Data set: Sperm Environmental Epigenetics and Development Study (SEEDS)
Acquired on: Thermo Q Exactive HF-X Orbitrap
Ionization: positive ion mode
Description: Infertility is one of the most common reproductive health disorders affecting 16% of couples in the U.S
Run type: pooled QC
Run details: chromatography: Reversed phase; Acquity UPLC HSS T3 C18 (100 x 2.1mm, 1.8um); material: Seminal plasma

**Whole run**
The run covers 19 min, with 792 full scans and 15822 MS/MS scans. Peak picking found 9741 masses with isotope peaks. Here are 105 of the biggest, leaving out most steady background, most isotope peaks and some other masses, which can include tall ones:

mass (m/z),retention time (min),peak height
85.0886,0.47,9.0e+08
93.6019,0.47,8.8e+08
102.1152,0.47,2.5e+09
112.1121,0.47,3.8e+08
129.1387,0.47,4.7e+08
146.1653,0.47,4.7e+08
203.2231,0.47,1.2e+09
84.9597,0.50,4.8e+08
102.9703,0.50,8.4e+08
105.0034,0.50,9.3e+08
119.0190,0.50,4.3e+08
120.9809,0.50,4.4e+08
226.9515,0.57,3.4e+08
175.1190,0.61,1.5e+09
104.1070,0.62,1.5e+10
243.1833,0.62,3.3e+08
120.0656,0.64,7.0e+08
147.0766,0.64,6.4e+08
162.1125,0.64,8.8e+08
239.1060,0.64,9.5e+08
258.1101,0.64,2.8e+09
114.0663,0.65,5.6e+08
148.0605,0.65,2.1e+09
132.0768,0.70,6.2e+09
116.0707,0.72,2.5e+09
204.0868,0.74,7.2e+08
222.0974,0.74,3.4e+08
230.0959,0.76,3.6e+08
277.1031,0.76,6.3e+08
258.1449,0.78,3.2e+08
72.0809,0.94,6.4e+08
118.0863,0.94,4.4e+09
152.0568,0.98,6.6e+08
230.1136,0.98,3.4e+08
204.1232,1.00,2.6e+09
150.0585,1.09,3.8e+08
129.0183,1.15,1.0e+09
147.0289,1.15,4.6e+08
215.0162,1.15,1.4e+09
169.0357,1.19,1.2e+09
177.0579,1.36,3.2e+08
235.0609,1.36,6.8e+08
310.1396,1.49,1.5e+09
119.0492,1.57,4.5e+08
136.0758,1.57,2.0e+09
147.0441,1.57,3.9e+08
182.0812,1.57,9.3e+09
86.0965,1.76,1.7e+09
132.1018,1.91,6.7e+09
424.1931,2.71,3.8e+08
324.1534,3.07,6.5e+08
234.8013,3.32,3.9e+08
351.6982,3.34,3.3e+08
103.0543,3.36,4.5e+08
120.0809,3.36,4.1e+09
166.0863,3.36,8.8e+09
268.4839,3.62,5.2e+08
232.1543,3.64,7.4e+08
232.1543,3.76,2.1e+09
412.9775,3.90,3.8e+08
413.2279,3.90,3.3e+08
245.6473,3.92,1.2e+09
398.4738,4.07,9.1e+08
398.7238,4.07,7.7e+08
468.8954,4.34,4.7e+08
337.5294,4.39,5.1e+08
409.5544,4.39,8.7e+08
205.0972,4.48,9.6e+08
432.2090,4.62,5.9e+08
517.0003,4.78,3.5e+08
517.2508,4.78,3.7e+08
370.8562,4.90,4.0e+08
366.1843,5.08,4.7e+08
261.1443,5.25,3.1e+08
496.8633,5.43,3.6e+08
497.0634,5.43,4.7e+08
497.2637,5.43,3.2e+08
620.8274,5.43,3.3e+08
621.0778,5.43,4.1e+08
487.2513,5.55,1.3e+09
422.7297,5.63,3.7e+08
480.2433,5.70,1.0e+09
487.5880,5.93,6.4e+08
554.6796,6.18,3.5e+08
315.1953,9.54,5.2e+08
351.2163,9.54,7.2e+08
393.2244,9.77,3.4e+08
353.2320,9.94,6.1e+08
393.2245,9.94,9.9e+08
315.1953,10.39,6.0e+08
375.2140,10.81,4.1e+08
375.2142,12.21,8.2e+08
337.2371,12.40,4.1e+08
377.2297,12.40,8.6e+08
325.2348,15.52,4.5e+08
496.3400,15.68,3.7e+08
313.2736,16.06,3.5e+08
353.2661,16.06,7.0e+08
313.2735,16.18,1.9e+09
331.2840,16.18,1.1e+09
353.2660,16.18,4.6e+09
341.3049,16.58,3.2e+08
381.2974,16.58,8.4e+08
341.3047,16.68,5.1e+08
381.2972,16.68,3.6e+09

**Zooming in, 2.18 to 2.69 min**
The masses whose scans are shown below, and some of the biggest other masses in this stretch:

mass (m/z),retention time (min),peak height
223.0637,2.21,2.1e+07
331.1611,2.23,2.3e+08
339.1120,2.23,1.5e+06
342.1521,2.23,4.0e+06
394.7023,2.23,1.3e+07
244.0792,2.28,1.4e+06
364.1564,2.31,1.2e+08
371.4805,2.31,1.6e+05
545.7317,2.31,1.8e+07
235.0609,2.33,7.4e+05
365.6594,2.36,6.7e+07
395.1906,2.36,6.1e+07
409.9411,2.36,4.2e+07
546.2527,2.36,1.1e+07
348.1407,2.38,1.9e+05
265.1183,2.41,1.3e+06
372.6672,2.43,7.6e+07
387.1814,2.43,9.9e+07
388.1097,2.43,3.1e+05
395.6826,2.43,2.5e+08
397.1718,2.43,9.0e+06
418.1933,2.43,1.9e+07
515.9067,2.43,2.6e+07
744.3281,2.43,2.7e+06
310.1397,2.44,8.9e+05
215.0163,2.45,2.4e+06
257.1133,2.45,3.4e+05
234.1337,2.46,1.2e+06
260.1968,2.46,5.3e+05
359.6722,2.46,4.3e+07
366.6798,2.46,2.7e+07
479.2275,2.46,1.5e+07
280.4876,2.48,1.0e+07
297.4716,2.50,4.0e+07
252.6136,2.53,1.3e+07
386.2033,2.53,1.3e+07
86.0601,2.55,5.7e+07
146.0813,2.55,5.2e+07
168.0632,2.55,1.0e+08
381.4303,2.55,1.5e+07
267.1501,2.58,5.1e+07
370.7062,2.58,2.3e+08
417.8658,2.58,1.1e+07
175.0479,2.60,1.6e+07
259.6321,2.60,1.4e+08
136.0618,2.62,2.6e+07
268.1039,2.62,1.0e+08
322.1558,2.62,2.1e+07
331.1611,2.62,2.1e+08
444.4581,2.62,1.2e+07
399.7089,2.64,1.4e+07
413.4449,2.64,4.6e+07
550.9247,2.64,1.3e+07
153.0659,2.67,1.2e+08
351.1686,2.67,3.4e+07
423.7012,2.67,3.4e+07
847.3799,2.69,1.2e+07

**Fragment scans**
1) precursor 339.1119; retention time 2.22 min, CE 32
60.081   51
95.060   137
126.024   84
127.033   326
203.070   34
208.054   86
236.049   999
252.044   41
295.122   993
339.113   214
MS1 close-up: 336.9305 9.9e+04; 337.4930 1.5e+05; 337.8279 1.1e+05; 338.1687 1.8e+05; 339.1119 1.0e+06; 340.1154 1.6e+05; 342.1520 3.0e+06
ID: Best ion formula, uncertain: C14H19N4O4S+. (p = 0.85).
Annotated peaks:
60.081 C3H10N+
95.060 C5H7N2+
127.033 C5H7N2S+
208.054 C9H10N3OS+
236.049 C10H10N3O2S+
252.044 C10H10N3O3S+ (loss of C4H9NO)
295.122 C13H19N4O2S+ (loss of CO2)
339.113 C14H19N4O4S+ (precursor)

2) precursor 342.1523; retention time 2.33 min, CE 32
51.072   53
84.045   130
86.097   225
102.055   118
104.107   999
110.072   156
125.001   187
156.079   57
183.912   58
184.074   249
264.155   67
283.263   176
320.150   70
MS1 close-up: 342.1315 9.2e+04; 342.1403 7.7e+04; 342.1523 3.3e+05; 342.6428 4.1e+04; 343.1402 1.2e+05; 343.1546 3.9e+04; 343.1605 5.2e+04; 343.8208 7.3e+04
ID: Ranked ion formulas (unconfirmed): C20H24NO2S+, score 0.68. Under C20H24NO2S+: fragment formulas: 104.107 C5H14NO+, 102.055 C4H8NO2+, 86.097 C5H12N+, 84.045 C4H6NO+.

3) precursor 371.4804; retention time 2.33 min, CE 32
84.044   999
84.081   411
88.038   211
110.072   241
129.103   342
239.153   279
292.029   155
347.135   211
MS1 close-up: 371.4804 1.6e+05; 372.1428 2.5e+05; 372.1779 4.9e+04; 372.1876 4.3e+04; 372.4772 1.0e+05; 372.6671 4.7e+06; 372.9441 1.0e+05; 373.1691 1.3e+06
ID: Small ions: 129.103 C6H13N2O+, 84.081 C5H10N+, 84.044 C4H6NO+. Often a marker: 84.081 (lysine or pipecolate immonium), 84.044 (glutamate or glutamine fragment); isomers are possible. The spectrum may be mixed.

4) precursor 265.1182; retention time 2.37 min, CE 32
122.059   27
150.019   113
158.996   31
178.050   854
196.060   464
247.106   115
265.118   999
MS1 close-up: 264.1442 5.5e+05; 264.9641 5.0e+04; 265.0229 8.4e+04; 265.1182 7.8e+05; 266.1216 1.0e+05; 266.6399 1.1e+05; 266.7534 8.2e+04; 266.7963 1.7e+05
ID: Likely formula C13H16N2O4 ([M+H]+, ion C13H17N2O4+). (p = 0.76).
Annotated peaks:
150.019 C7H4NO3+
178.050 C9H8NO3+ (loss of C4H9NO)
196.060 C9H10NO4+ (loss of C4H7N)
265.118 C13H17N2O4+ (precursor)

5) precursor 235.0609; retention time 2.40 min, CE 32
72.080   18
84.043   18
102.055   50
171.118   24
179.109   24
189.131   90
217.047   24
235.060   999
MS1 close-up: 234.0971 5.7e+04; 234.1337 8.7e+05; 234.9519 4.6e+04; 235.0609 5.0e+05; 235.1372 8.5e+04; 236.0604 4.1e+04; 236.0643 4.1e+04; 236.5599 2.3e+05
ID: Small ions: 102.055 C4H8NO2+.

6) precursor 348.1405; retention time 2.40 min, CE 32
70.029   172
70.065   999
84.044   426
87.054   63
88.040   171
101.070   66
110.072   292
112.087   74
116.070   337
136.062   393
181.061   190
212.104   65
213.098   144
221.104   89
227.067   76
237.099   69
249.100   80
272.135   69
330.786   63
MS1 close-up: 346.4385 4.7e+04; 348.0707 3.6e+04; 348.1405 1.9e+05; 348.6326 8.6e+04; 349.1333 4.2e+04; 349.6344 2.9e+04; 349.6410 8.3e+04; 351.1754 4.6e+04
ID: Small ions: 136.062 C5H6N5+, 116.070 C5H10NO2+, 112.087 C5H10N3+, 110.072 C5H8N3+, 101.070 C4H9N2O+, 88.040 C3H6NO2+, 84.044 C4H6NO+, 70.065 C4H8N+, 70.029 C3H4NO+. Often a marker: 136.062 (protonated adenine), 110.072 (histidine immonium), 84.044 (glutamate or glutamine fragment); isomers are possible.

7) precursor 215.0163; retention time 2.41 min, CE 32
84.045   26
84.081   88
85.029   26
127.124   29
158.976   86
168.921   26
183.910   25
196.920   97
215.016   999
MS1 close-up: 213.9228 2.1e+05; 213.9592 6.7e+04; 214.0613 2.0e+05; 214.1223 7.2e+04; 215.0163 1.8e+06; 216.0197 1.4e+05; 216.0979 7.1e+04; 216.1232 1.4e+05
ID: Reads as inorganic or metal-containing ion. This scan alone may not settle the call. (p = 0.78)

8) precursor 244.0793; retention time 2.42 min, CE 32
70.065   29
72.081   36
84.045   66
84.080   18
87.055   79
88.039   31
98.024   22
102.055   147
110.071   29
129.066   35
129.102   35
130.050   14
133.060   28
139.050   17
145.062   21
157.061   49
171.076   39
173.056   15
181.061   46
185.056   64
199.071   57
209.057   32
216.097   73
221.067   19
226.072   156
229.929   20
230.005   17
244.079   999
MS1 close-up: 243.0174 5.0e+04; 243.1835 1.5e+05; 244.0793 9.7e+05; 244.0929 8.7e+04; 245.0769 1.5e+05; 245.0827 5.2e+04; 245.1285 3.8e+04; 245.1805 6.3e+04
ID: Best ion formula, uncertain: C8H15NNaO6+.

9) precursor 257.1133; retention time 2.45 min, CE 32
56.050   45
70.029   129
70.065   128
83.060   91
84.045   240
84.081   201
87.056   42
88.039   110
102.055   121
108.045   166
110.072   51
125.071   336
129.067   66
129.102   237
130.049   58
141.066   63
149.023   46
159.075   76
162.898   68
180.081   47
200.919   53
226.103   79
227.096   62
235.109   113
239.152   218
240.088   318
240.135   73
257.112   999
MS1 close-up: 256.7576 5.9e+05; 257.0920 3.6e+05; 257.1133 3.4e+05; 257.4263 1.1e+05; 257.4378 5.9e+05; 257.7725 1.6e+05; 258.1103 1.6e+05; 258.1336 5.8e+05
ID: Ranked ion formulas (unconfirmed): C11H17N2O5+, score 0.83. Top candidate: [M+H]+ of C11H16N2O5. Under C11H17N2O5+: assigned ions: 240.088 C11H14NO5+, 149.023 C8H5O3+, 141.066 C6H9N2O2+, 129.102 C6H13N2O+, 129.067 C5H9N2O2+, 125.071 C6H9N2O+, 108.045 C6H6NO+, 102.055 C4H8NO2+, 88.039 C3H6NO2+, 87.056 C3H7N2O+, 84.081 C5H10N+, 84.045 C4H6NO+, 83.060 C4H7N2+, 70.065 C4H8N+, 70.029 C3H4NO+, 56.050 C3H6N+. Mass differences fit NH3 to 240.088, C5H8O4 to 125.071. The spectrum may be mixed.

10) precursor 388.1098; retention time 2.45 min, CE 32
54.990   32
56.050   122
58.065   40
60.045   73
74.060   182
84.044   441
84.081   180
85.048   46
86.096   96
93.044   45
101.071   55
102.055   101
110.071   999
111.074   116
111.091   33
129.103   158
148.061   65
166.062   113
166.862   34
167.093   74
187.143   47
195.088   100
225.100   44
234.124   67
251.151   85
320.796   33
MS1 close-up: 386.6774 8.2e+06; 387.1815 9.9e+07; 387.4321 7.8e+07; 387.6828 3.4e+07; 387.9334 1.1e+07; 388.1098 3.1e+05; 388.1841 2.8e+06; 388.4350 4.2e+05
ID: Ranked ion formulas (unconfirmed): C13H18N5O9+, score 0.86. Top candidate: [M+H]+ of C13H17N5O9. Under C13H18N5O9+: assigned ions: 234.124 C12H16N3O2+, 195.088 C8H11N4O2+, 167.093 C7H11N4O+, 148.061 C5H10NO4+, 129.103 C6H13N2O+, 110.071 C5H8N3+, 102.055 C4H8NO2+, 101.071 C4H9N2O+, 93.044 C5H5N2+, 86.096 C5H12N+, 84.081 C5H10N+, 84.044 C4H6NO+, 74.060 C3H8NO+, 60.045 C2H6NO+, 56.050 C3H6N+. The spectrum may be mixed.

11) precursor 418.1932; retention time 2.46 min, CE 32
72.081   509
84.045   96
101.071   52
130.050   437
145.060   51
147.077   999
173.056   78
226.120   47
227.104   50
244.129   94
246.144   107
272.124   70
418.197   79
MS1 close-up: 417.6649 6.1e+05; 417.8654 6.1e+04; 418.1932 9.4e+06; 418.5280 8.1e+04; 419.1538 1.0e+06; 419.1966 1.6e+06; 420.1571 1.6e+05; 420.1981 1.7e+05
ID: Likely formula C16H27N5O8 ([M+H]+, ion C16H28N5O8+). (p = 1.00).
Candidates for C16H27N5O8 [M+H]+, with the chance of each:
CC(C)C(NC(=O)CNC(=O)C(N)CC(=O)O)C(=O)NC(CCC(N)=O)C(=O)O (in silico), p=7%
CC(C)C(NC(=O)C(CC(=O)O)NC(=O)CN)C(=O)NC(CCC(N)=O)C(=O)O (in silico), p=6%
other, p=87%
Annotated peaks:
72.081 C4H10N+
84.045 C4H6NO+
101.071 C4H9N2O+
130.050 C5H8NO3+
145.060 C5H9N2O3+
147.077 C5H11N2O3+
173.056 C6H9N2O4+
227.104 C10H15N2O4+
244.129 C10H18N3O4+
272.124 C11H18N3O5+
418.197 C16H28N5O8+ (precursor)

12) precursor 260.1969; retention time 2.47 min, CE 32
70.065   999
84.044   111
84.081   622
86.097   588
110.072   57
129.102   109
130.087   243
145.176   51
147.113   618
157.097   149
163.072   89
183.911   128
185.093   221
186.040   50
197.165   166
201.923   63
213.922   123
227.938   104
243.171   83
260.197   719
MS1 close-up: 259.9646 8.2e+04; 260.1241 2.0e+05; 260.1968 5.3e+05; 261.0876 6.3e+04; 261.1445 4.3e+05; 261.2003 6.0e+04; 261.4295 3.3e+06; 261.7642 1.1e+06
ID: Likely formula C12H25N3O3 ([M+H]+, ion C12H26N3O3+). (p = 0.92). Class: Carboxylic acids and derivatives.
Annotated peaks:
70.065 C4H8N+
84.044 C4H6NO+
84.081 C5H10N+
86.097 C5H12N+
110.072 C5H8N3+
129.102 C6H13N2O+
130.087 C6H12NO2+
147.113 C6H15N2O2+
157.097 C7H13N2O2+
197.165 C11H21N2O+ (loss of CH5NO2)
243.171 C12H23N2O3+ (loss of NH3)
260.197 C12H26N3O3+ (precursor)

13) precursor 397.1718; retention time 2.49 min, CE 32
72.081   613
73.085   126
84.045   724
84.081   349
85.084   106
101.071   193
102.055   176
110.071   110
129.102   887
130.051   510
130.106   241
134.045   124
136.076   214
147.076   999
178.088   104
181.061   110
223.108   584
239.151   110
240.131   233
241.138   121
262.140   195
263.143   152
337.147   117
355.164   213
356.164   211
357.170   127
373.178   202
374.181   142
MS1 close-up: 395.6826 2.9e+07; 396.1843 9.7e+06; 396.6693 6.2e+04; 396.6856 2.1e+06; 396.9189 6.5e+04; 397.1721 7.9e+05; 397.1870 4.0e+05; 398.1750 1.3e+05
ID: [M+H]+ of C17H24N4O7; a weak lead is Ser-Tyr-Gln, NC(=O)CCC(NC(=O)C(Cc1ccc(O)cc1)NC(=O)C(N)CO)C(=O)O or something close to it. (p = 0.51) The spectrum may be mixed.
Annotated peaks:
72.081 C4H10N+
84.045 C4H6NO+
84.081 C5H10N+
101.071 C4H9N2O+
102.055 C4H8NO2+
110.071 C5H8N3+
129.102 C6H13N2O+
130.051 C5H8NO3+
134.045 C4H8NO4+
136.076 C8H10NO+
147.076 C5H11N2O3+
181.061 C8H9N2O3+
223.108 C11H15N2O3+
239.151 C11H19N4O2+
262.140 C10H20N3O5+

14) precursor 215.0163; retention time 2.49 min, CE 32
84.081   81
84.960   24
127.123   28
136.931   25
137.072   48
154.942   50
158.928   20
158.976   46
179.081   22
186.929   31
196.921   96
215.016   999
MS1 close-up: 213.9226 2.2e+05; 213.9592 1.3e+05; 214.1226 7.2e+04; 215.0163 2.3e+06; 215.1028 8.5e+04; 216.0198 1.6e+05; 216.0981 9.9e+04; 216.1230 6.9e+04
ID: Reads as metal adduct ion. (p = 0.63)

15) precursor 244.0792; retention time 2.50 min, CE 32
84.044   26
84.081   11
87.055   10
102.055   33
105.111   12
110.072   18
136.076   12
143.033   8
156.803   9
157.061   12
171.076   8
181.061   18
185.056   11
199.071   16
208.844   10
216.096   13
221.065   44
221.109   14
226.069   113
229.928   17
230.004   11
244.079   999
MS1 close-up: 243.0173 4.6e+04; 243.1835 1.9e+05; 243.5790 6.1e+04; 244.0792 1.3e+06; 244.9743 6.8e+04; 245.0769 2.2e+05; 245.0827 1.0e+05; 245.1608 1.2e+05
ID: Likely formula C8H15NO6 ([M+Na]+, ion C8H15NNaO6+).

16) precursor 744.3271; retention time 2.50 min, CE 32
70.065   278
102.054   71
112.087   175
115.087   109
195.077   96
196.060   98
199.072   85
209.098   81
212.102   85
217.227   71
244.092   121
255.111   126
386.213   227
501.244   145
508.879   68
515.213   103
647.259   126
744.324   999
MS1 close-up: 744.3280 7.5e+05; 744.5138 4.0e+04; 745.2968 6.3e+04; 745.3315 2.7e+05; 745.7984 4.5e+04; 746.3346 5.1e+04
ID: Likely formula C28H45N11O13 ([M+H]+, ion C28H46N11O13+). (p = 0.91). Class: Polypeptides. This scan alone may not settle the call.
Candidates for C28H45N11O13 [M+H]+, with the chance of each:
N=C(N)NCCCC(NC(=O)C(CC(=O)O)NC(=O)C(CCC(=O)O)NC(=O)C(N)CC(N)=O)C(=O)NC(CC(N)=O)C(=O)N1CCCC1C(=O)O (in silico), p=12%
other, p=88%
Annotated peaks:
70.065 C4H8N+
112.087 C5H10N3+
115.087 C5H11N2O+
195.077 C9H11N2O3+
196.060 C9H10NO4+
217.227 C12H29N2O+
244.092 C7H12N6O4+•
255.111 C11H11N8+
744.324 C28H46N11O13+ (precursor)

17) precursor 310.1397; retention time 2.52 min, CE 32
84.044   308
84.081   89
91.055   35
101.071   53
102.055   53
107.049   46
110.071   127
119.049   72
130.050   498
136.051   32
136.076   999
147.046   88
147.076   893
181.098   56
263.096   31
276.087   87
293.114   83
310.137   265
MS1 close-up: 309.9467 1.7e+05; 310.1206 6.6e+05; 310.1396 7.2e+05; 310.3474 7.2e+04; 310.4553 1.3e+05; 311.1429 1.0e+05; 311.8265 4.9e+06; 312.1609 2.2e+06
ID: [M+H]+ of C14H19N3O5; probably tyrosylglutamine, NC(=O)CCC(NC(=O)C(N)Cc1ccc(O)cc1)C(=O)O or a near isomer. (p = 0.77) The spectrum may be mixed.
Annotated peaks:
84.044 C4H6NO+
84.081 C5H10N+
101.071 C4H9N2O+
102.055 C4H8NO2+
107.049 C7H7O+
110.071 C5H8N3+
119.049 C8H7O+
130.050 C5H8NO3+
136.076 C8H10NO+
147.076 C5H11N2O3+
181.098 C9H13N2O2+
293.114 C14H17N2O5+ (loss of NH3)
310.137 C14H20N3O5+ (precursor)

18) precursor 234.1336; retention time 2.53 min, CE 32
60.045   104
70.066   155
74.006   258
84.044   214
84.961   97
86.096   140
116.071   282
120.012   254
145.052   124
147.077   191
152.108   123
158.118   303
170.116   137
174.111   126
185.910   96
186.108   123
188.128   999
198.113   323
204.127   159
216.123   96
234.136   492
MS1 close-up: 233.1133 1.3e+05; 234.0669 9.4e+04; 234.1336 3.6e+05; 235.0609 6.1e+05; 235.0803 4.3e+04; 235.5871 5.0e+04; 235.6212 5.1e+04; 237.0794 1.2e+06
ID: Likely formula C10H19NO5 ([M+H]+, ion C10H20NO5+). (p = 0.94). Class: Carboxylic acids and derivatives.
Candidates for C10H19NO5 [M+H]+, with the chance of each:
O=C(O)CCC(NCCCCCO)C(=O)O (in silico), p=10%
CC(C)CC(NC(C(=O)O)C(C)O)C(=O)O, p=6%
other, p=84%
Annotated peaks:
60.045 C2H6NO+
70.066 C4H8N+
84.044 C4H6NO+
86.096 C5H12N+
116.071 C5H10NO2+
152.108 C9H14NO+
158.118 C8H16NO2+ (loss of C2H4O3)
188.128 C9H18NO3+ (loss of CH2O2)
198.113 C10H16NO3+ (loss of 2 H2O)
216.123 C10H18NO4+ (loss of H2O)
234.136 C10H20NO5+ (precursor)

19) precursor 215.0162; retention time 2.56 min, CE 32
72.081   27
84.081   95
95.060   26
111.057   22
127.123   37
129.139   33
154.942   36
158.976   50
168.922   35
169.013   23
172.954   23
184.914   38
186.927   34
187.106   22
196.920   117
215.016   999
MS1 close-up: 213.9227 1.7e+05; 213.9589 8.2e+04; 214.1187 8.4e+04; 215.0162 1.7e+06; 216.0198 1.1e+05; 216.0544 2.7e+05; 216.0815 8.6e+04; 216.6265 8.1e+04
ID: Reads as inorganic or metal-containing ion. This scan alone may not settle the call. (p = 0.78)

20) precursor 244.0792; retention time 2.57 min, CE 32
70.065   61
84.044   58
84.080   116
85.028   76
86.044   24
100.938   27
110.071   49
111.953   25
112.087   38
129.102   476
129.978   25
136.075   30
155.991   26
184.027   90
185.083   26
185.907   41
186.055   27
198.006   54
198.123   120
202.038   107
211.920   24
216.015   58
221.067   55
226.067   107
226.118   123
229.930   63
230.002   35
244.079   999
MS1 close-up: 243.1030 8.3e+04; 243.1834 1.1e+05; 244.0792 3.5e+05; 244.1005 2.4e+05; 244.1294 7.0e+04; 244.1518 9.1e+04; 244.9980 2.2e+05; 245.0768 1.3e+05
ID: The ion is C8H15NNaO6+. This scan alone may not settle the call. The spectrum may be mixed.

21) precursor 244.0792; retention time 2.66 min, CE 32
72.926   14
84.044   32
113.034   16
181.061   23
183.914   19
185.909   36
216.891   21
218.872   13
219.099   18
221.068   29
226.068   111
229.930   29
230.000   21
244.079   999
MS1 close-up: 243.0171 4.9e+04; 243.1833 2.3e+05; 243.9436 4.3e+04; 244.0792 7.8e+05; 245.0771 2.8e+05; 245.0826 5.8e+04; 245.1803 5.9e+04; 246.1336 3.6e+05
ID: Likely formula C8H15NO6 ([M+Na]+, ion C8H15NNaO6+).

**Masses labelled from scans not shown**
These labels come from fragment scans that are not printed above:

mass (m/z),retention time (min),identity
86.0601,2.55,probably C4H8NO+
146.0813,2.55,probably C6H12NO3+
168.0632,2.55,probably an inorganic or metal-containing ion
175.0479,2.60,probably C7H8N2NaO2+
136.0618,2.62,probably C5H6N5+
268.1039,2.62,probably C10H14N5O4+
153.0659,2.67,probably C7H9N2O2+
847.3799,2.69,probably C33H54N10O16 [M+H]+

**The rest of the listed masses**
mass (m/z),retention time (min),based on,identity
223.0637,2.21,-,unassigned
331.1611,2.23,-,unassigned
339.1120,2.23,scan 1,tentatively C14H19N4O4S+
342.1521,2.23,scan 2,unassigned
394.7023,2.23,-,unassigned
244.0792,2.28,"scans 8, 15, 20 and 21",probably C8H15NO6 [M+Na]+
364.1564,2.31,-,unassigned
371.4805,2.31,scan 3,unassigned
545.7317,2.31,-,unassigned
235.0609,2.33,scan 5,unassigned
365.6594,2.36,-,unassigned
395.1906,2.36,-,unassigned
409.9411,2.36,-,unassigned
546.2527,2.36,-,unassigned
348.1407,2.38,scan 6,unassigned
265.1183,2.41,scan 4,probably C13H16N2O4 [M+H]+
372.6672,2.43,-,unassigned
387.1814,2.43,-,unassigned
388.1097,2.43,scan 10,unassigned
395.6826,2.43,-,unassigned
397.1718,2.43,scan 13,"tentatively Ser-Tyr-Gln or an isomer, C17H24N4O7 [M+H]+ (the spectrum may be mixed)"
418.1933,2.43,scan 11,probably C16H27N5O8 [M+H]+
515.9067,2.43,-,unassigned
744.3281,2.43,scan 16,probably C28H45N11O13 [M+H]+
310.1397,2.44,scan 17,"likely tyrosylglutamine or an isomer, C14H19N3O5 [M+H]+ (the spectrum may be mixed)"
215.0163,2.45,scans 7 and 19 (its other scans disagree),probably an inorganic or metal-containing ion
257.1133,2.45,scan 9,unassigned
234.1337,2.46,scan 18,probably C10H19NO5 [M+H]+
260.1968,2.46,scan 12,probably C12H25N3O3 [M+H]+
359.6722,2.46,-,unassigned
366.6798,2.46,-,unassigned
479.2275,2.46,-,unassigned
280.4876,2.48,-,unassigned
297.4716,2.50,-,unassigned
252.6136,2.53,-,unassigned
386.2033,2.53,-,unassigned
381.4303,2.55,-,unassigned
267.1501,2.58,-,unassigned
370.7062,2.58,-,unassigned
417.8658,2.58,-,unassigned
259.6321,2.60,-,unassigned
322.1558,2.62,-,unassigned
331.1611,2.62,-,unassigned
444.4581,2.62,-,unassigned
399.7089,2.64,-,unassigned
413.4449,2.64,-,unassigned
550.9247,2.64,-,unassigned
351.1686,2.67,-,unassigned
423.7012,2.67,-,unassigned